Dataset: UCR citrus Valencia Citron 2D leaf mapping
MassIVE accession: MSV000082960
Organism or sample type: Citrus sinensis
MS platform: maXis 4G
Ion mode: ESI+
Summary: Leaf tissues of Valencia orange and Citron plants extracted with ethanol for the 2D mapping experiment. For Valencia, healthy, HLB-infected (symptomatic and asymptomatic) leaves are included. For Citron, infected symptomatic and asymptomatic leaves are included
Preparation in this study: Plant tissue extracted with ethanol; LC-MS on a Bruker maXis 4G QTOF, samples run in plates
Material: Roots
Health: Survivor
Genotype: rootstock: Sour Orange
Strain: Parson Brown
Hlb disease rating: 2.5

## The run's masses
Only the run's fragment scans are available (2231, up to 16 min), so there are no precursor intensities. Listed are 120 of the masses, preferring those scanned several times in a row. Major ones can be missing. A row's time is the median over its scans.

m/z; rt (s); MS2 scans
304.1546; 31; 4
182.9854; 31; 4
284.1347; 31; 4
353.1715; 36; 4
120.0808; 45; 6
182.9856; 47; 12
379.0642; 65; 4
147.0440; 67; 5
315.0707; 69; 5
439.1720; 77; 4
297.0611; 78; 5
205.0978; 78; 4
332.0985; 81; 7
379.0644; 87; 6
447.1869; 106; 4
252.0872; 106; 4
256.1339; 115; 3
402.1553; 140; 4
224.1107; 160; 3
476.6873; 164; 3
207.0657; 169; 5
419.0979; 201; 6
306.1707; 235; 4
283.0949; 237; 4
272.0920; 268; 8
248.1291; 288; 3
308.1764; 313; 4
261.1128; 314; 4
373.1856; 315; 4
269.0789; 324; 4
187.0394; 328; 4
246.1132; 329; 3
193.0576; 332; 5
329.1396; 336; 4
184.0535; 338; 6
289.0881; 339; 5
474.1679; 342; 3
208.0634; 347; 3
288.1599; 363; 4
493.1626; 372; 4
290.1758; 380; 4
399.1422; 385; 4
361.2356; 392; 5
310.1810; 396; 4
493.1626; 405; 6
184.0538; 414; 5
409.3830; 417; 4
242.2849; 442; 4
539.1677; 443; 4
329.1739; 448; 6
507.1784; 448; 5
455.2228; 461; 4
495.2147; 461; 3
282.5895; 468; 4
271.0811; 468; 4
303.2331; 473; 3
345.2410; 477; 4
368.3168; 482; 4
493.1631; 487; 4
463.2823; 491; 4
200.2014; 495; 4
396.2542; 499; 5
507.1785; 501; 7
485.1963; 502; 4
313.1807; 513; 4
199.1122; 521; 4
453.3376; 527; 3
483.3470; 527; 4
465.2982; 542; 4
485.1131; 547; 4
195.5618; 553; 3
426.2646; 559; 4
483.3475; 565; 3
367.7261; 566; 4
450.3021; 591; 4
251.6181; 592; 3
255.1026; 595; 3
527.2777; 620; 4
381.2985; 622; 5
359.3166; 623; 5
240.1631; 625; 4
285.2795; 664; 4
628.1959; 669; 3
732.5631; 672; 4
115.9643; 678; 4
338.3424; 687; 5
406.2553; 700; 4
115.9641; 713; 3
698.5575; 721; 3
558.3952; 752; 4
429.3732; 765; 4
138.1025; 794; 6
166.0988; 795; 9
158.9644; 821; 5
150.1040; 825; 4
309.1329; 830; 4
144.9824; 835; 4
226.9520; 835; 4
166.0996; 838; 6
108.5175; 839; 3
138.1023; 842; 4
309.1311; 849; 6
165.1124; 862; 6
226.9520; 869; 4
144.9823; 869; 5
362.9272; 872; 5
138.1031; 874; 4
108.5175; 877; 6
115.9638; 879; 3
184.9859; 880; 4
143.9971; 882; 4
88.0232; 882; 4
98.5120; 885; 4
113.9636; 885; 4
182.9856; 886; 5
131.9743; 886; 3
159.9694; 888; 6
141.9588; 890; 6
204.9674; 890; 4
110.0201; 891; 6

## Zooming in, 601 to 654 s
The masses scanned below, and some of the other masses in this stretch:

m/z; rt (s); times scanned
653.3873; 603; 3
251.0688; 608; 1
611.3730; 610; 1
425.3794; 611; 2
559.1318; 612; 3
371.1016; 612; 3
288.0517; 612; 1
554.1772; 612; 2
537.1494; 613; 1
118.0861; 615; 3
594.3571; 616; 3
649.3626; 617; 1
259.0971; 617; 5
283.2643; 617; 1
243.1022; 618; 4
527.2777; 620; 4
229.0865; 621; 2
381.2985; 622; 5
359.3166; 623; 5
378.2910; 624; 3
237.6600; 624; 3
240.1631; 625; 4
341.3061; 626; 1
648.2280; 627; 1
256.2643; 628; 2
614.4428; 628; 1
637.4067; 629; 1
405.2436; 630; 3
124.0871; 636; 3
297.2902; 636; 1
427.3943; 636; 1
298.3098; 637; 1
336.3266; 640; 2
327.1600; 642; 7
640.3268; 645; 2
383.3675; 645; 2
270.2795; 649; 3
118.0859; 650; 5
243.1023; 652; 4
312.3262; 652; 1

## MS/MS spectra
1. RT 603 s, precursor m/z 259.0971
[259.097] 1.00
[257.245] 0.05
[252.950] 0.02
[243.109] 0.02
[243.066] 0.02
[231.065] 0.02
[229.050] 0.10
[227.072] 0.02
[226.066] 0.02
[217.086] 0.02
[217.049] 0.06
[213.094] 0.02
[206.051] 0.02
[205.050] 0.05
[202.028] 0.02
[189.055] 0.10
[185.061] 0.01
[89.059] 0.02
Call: Composition C15H15O4+; not identified further. (p = 1.00).
Annotated peaks:
- 185.061: C12H9O2+ (C3H6O2 lost)
- 189.055: C11H9O3+ (C4H6O lost)
- 205.050: C11H9O4+ (C4H6 lost)
- 217.049: C12H9O4+ (C3H6 lost)
- 217.086: C13H13O3+ (C2H2O lost)
- 227.072: C14H11O3+ (CH4O lost)
- 229.050: C13H9O4+ (C2H6 lost)
- 231.065: C13H11O4+ (C2H4 lost)
- 243.066: C14H11O4+ (CH4 lost)
- 259.097: precursor

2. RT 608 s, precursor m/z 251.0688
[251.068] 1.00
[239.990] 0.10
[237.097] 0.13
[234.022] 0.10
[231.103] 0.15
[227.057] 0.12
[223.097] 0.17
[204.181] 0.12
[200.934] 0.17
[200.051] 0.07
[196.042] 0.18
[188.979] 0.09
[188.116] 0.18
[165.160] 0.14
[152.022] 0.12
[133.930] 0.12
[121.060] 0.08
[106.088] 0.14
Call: Composition C14H12NaO3+; not identified further. Another ion of the same compound would help confirm this. Much of the strong signal is not assigned to this ion.

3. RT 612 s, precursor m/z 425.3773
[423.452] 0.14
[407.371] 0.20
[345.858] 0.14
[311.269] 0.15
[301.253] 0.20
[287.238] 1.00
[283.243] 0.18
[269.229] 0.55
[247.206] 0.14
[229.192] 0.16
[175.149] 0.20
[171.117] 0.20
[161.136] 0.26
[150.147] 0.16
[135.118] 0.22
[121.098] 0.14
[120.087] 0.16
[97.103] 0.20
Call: Formula candidates: C30H49O+ 0.62. If C30H49O+: assigned ions: 407.371 C30H47+, 301.253 C21H33O+, 287.238 C20H31O+, 283.243 C21H31+, 269.229 C20H29+, 247.206 C17H27O+, 175.149 C13H19+, 171.117 C13H15+, 135.118 C10H15+. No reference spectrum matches.

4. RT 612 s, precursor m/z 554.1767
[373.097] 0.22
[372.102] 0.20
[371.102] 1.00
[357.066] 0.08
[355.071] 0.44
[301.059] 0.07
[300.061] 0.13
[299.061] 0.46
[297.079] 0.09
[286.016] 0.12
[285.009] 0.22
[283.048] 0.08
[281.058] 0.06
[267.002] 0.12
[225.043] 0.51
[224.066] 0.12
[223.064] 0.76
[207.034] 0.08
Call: Reads as siloxane background ion. (p = 0.95)

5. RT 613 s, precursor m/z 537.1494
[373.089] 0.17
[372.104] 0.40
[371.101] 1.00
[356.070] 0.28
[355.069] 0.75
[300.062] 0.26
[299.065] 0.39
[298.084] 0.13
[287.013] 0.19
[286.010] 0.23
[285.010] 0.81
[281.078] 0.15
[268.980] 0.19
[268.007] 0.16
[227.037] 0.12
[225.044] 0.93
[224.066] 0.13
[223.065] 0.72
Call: Reads as siloxane background ion. (p = 0.95)

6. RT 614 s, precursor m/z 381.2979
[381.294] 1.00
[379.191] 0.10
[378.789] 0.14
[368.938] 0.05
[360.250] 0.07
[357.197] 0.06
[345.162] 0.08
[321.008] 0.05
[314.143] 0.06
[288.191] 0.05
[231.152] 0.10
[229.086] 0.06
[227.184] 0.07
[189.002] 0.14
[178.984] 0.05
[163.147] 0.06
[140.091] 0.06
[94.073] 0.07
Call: Formula: undetermined. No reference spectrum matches.

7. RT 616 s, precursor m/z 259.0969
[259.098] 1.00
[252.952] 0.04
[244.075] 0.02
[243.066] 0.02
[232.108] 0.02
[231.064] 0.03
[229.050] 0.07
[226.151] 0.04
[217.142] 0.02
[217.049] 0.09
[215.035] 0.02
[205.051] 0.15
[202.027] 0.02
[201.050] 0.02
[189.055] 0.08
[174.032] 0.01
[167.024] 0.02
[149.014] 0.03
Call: C15H15O4+; most likely C15H14O4 as [M+H]+. No structure assigned. (p = 0.82).
Chance of each structure for C15H14O4 [M+H]+:
- Ptaeroxylin, CC1=CCc2c(cc3oc(C)cc(=O)c3c2O)OC1 0.21
- none of these 0.79
Annotated peaks:
- 189.055: C11H9O3+ (C4H6O lost)
- 205.051: C11H9O4+ (C4H6 lost)
- 215.035: C12H7O4+ (C3H8 lost)
- 217.049: C12H9O4+ (C3H6 lost)
- 229.050: C13H9O4+ (C2H6 lost)
- 231.064: C13H11O4+ (C2H4 lost)
- 243.066: C14H11O4+ (CH4 lost)
- 259.098: precursor

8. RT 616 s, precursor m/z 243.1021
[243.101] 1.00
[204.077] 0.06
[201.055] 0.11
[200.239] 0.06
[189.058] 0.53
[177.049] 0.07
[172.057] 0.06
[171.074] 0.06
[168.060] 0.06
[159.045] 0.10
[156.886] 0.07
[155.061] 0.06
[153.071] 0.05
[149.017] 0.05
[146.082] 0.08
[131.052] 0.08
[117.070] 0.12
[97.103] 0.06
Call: Ion formula probably C15H15O3+.

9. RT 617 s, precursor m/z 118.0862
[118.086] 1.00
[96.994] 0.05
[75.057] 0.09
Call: Ion formula probably C5H12NO2+.

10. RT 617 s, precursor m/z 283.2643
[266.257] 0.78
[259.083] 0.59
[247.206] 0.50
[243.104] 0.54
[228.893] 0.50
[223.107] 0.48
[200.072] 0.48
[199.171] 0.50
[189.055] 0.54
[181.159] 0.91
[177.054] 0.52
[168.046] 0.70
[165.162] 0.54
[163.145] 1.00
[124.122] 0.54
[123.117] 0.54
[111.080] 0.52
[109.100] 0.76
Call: Composition C18H35O2+; not identified further. A better scan would help confirm this. Much of the strong signal is not assigned to this ion.

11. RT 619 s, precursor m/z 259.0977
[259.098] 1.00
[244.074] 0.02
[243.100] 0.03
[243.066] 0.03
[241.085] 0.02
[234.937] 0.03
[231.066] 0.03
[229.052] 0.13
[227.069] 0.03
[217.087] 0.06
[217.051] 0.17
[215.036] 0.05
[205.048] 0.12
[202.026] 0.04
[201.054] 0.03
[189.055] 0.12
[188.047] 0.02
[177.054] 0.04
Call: Composition C15H15O4+; not identified further. (p = 1.00).
Annotated peaks:
- 177.054: C10H9O3+ (C5H6O lost)
- 189.055: C11H9O3+ (C4H6O lost)
- 201.054: C12H9O3+ (C3H6O lost)
- 215.036: C12H7O4+ (C3H8 lost)
- 217.051: C12H9O4+ (C3H6 lost)
- 217.087: C13H13O3+ (C2H2O lost)
- 227.069: C14H11O3+ (CH4O lost)
- 229.052: C13H9O4+ (C2H6 lost)
- 231.066: C13H11O4+ (C2H4 lost)
- 241.085: C15H13O3+ (H2O lost)
- 243.066: C14H11O4+ (CH4 lost)
- 259.098: precursor

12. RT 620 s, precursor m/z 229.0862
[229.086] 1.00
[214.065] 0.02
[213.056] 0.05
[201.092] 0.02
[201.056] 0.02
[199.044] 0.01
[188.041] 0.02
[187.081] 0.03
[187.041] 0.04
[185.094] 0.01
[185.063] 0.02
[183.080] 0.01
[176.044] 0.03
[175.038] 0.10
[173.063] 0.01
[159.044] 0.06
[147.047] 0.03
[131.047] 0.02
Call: C14H13O3+; most likely C14H12O3 as [M+H]+. No structure assigned. A better scan would help confirm this. (p = 0.80).
Chance of each structure for C14H12O3 [M+H]+:
- Seselin, CC1(C)C=Cc2c(ccc3ccc(=O)oc23)O1 0.08
- angenomalin, C=C(C)C1Cc2c(ccc3ccc(=O)oc23)O1 0.07
- none of these 0.85
Annotated peaks:
- 159.044: C10H7O2+ (C4H6O lost)
- 175.038: C10H7O3+ (C4H6 lost)
- 183.080: C13H11O+ (CH2O2 lost)
- 187.041: C11H7O3+ (C3H6 lost)
- 201.056: C12H9O3+ (C2H4 lost)
- 201.092: C13H13O2+ (CO lost)
- 213.056: C13H9O3+ (CH4 lost)
- 229.086: precursor

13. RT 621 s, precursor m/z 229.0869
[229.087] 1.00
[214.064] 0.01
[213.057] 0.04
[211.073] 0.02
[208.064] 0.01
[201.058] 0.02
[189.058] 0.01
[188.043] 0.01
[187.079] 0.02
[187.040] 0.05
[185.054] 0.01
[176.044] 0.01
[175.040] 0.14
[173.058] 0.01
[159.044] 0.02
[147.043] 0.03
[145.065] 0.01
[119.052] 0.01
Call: C14H13O3+; most likely C14H12O3 as [M+H]+. No structure assigned. (p = 0.96).
Chance of each structure for C14H12O3 [M+H]+:
- Seselin, CC1(C)C=Cc2c(ccc3ccc(=O)oc23)O1 0.19
- Xanthyletin, CC1(C)C=Cc2cc3ccc(=O)oc3cc2O1 0.11
- none of these 0.70
Annotated peaks:
- 145.065: C10H9O+ (C4H4O2 lost)
- 147.043: C9H7O2+ (C5H6O lost)
- 159.044: C10H7O2+ (C4H6O lost)
- 175.040: C10H7O3+ (C4H6 lost)
- 187.040: C11H7O3+ (C3H6 lost)
- 213.057: C13H9O3+ (CH4 lost)
- 229.087: precursor

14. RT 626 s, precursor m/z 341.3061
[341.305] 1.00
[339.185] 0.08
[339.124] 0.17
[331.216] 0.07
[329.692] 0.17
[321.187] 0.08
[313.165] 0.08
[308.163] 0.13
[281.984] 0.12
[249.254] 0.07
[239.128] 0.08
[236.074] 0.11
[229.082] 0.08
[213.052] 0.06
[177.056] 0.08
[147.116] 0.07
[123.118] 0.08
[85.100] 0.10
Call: Ion formula probably C21H41O3+. A better scan would help confirm this.

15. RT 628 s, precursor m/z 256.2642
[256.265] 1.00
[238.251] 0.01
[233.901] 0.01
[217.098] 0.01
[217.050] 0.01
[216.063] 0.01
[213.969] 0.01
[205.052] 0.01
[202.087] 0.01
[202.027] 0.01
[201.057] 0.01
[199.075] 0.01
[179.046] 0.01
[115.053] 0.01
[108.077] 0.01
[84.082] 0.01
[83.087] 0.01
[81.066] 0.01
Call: Ion formula probably C16H34NO+. A better scan would help confirm this.

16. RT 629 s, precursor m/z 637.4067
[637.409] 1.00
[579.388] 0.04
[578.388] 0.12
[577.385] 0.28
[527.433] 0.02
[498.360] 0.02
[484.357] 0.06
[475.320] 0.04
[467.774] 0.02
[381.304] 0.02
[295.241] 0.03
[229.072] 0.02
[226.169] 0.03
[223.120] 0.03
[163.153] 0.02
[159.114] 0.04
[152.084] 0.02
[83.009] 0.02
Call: Precursor loses C2H4O2 to 577.385. Formula: undetermined. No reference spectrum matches.

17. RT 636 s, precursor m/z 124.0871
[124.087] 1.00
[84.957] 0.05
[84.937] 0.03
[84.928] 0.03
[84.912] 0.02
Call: Ion formula probably C6H10N3+.

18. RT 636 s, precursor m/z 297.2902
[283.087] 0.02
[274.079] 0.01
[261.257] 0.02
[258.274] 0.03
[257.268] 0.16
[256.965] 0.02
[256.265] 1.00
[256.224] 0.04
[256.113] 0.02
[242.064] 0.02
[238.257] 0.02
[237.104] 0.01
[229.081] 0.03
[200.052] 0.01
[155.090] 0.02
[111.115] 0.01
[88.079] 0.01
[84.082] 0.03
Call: Ion formula probably C18H37N2O+. Another ion of the same compound would help confirm this. (p = 0.56).
Annotated peaks:
- 256.265: C16H34NO+ (C2H3N lost)

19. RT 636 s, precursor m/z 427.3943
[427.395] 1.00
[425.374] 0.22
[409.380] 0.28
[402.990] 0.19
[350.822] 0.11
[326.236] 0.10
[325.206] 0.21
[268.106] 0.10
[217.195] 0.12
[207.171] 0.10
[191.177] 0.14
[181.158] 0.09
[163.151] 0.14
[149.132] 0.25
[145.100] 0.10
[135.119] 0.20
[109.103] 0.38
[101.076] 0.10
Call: Ion formula probably C30H51O+.

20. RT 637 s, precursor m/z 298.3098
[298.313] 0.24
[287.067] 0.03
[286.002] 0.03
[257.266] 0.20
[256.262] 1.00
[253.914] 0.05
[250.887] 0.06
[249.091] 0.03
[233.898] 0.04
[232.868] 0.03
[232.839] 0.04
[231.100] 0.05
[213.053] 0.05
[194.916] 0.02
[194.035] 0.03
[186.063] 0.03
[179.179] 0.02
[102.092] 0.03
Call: C19H40NO+; most likely C19H39NO as [M+H]+. No structure assigned. A better scan would help confirm this. (p = 0.92).
Annotated peaks:
- 256.262: C16H34NO+ (C3H6 lost)
- 298.313: precursor

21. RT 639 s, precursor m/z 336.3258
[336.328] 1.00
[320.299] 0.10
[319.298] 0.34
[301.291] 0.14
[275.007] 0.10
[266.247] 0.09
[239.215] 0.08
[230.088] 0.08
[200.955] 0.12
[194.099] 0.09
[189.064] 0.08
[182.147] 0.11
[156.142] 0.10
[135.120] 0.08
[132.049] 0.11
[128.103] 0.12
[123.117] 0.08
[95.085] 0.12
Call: Ion formula probably C22H42NO+.

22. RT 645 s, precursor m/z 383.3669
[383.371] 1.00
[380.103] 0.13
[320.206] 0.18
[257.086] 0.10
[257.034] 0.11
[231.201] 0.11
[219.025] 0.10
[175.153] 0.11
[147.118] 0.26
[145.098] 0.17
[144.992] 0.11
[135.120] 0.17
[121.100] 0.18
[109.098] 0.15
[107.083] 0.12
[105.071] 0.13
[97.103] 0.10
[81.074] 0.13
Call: Ion formula probably C28H47+.

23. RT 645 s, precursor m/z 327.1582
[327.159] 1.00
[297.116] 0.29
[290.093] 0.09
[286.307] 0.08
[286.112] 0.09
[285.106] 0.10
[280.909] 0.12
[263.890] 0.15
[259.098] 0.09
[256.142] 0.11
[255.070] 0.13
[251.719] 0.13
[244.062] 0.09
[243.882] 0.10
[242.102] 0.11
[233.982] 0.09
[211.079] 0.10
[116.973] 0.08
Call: Ion formula probably C20H23O4+.

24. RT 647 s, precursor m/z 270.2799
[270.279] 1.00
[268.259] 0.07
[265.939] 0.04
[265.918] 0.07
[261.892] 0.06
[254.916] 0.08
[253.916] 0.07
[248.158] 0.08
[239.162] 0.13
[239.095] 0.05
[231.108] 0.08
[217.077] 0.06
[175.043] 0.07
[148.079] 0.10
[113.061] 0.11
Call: Ion formula probably C17H36NO+. A better scan would help confirm this.

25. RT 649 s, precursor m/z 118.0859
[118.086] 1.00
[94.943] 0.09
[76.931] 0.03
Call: Composition C5H12NO2+; not identified further. A better scan would help confirm this.

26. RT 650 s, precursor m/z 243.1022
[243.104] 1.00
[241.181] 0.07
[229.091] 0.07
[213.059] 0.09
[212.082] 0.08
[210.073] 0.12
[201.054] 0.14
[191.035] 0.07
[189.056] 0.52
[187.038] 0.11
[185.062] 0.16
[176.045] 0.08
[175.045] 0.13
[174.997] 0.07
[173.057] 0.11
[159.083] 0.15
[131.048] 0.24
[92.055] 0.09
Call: C15H15O3+; most likely C15H14O3 as [M+H]+. No structure assigned.

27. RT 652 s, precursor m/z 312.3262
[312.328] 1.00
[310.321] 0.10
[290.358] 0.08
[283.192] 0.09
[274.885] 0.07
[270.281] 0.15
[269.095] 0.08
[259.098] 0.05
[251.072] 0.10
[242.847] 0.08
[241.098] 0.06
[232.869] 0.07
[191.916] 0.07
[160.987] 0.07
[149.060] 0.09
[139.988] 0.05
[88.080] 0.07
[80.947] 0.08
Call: Ion formula probably C20H42NO+.

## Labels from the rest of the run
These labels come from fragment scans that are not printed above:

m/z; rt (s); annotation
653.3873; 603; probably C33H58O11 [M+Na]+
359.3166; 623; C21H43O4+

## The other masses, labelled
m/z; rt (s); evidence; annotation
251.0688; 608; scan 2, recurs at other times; probably C14H12NaO3+ (the spectrum may be mixed) (perhaps background, or a peak's tail)
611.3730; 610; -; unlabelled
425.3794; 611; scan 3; unlabelled
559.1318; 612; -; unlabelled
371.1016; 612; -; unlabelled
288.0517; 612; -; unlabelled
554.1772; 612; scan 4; probably a siloxane background ion
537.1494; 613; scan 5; probably a siloxane background ion
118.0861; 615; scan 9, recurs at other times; tentatively C5H12NO2+ (perhaps background, or a peak's tail)
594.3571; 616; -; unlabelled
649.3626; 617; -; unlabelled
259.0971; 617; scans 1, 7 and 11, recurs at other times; probably C15H14O4 [M+H]+ (perhaps background, or a peak's tail)
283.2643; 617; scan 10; probably C18H35O2+ (the spectrum may be mixed)
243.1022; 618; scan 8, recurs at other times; tentatively C15H15O3+ (perhaps background, or a peak's tail)
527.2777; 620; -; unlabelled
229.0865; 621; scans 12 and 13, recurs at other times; probably C14H12O3 [M+H]+ (perhaps background, or a peak's tail)
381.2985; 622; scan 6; unlabelled
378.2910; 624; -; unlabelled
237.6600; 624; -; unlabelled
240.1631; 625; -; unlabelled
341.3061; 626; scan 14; tentatively C21H41O3+
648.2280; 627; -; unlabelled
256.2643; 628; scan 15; tentatively C16H34NO+
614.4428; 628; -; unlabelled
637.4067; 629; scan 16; unlabelled
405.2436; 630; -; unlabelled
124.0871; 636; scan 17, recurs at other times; tentatively C6H10N3+ (perhaps background, or a peak's tail)
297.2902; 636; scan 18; tentatively C18H37N2O+
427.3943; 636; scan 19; tentatively C30H51O+
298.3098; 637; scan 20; probably C19H39NO [M+H]+
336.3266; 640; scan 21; tentatively C22H42NO+
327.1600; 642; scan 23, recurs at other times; tentatively C20H23O4+ (perhaps background, or a peak's tail)
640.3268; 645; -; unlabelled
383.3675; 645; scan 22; tentatively C28H47+
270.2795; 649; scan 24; tentatively C17H36NO+
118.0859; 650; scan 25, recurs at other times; probably C5H12NO2+ (perhaps background, or a peak's tail)
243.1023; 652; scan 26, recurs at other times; probably C15H14O3 [M+H]+ (perhaps background, or a peak's tail)
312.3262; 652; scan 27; tentatively C20H42NO+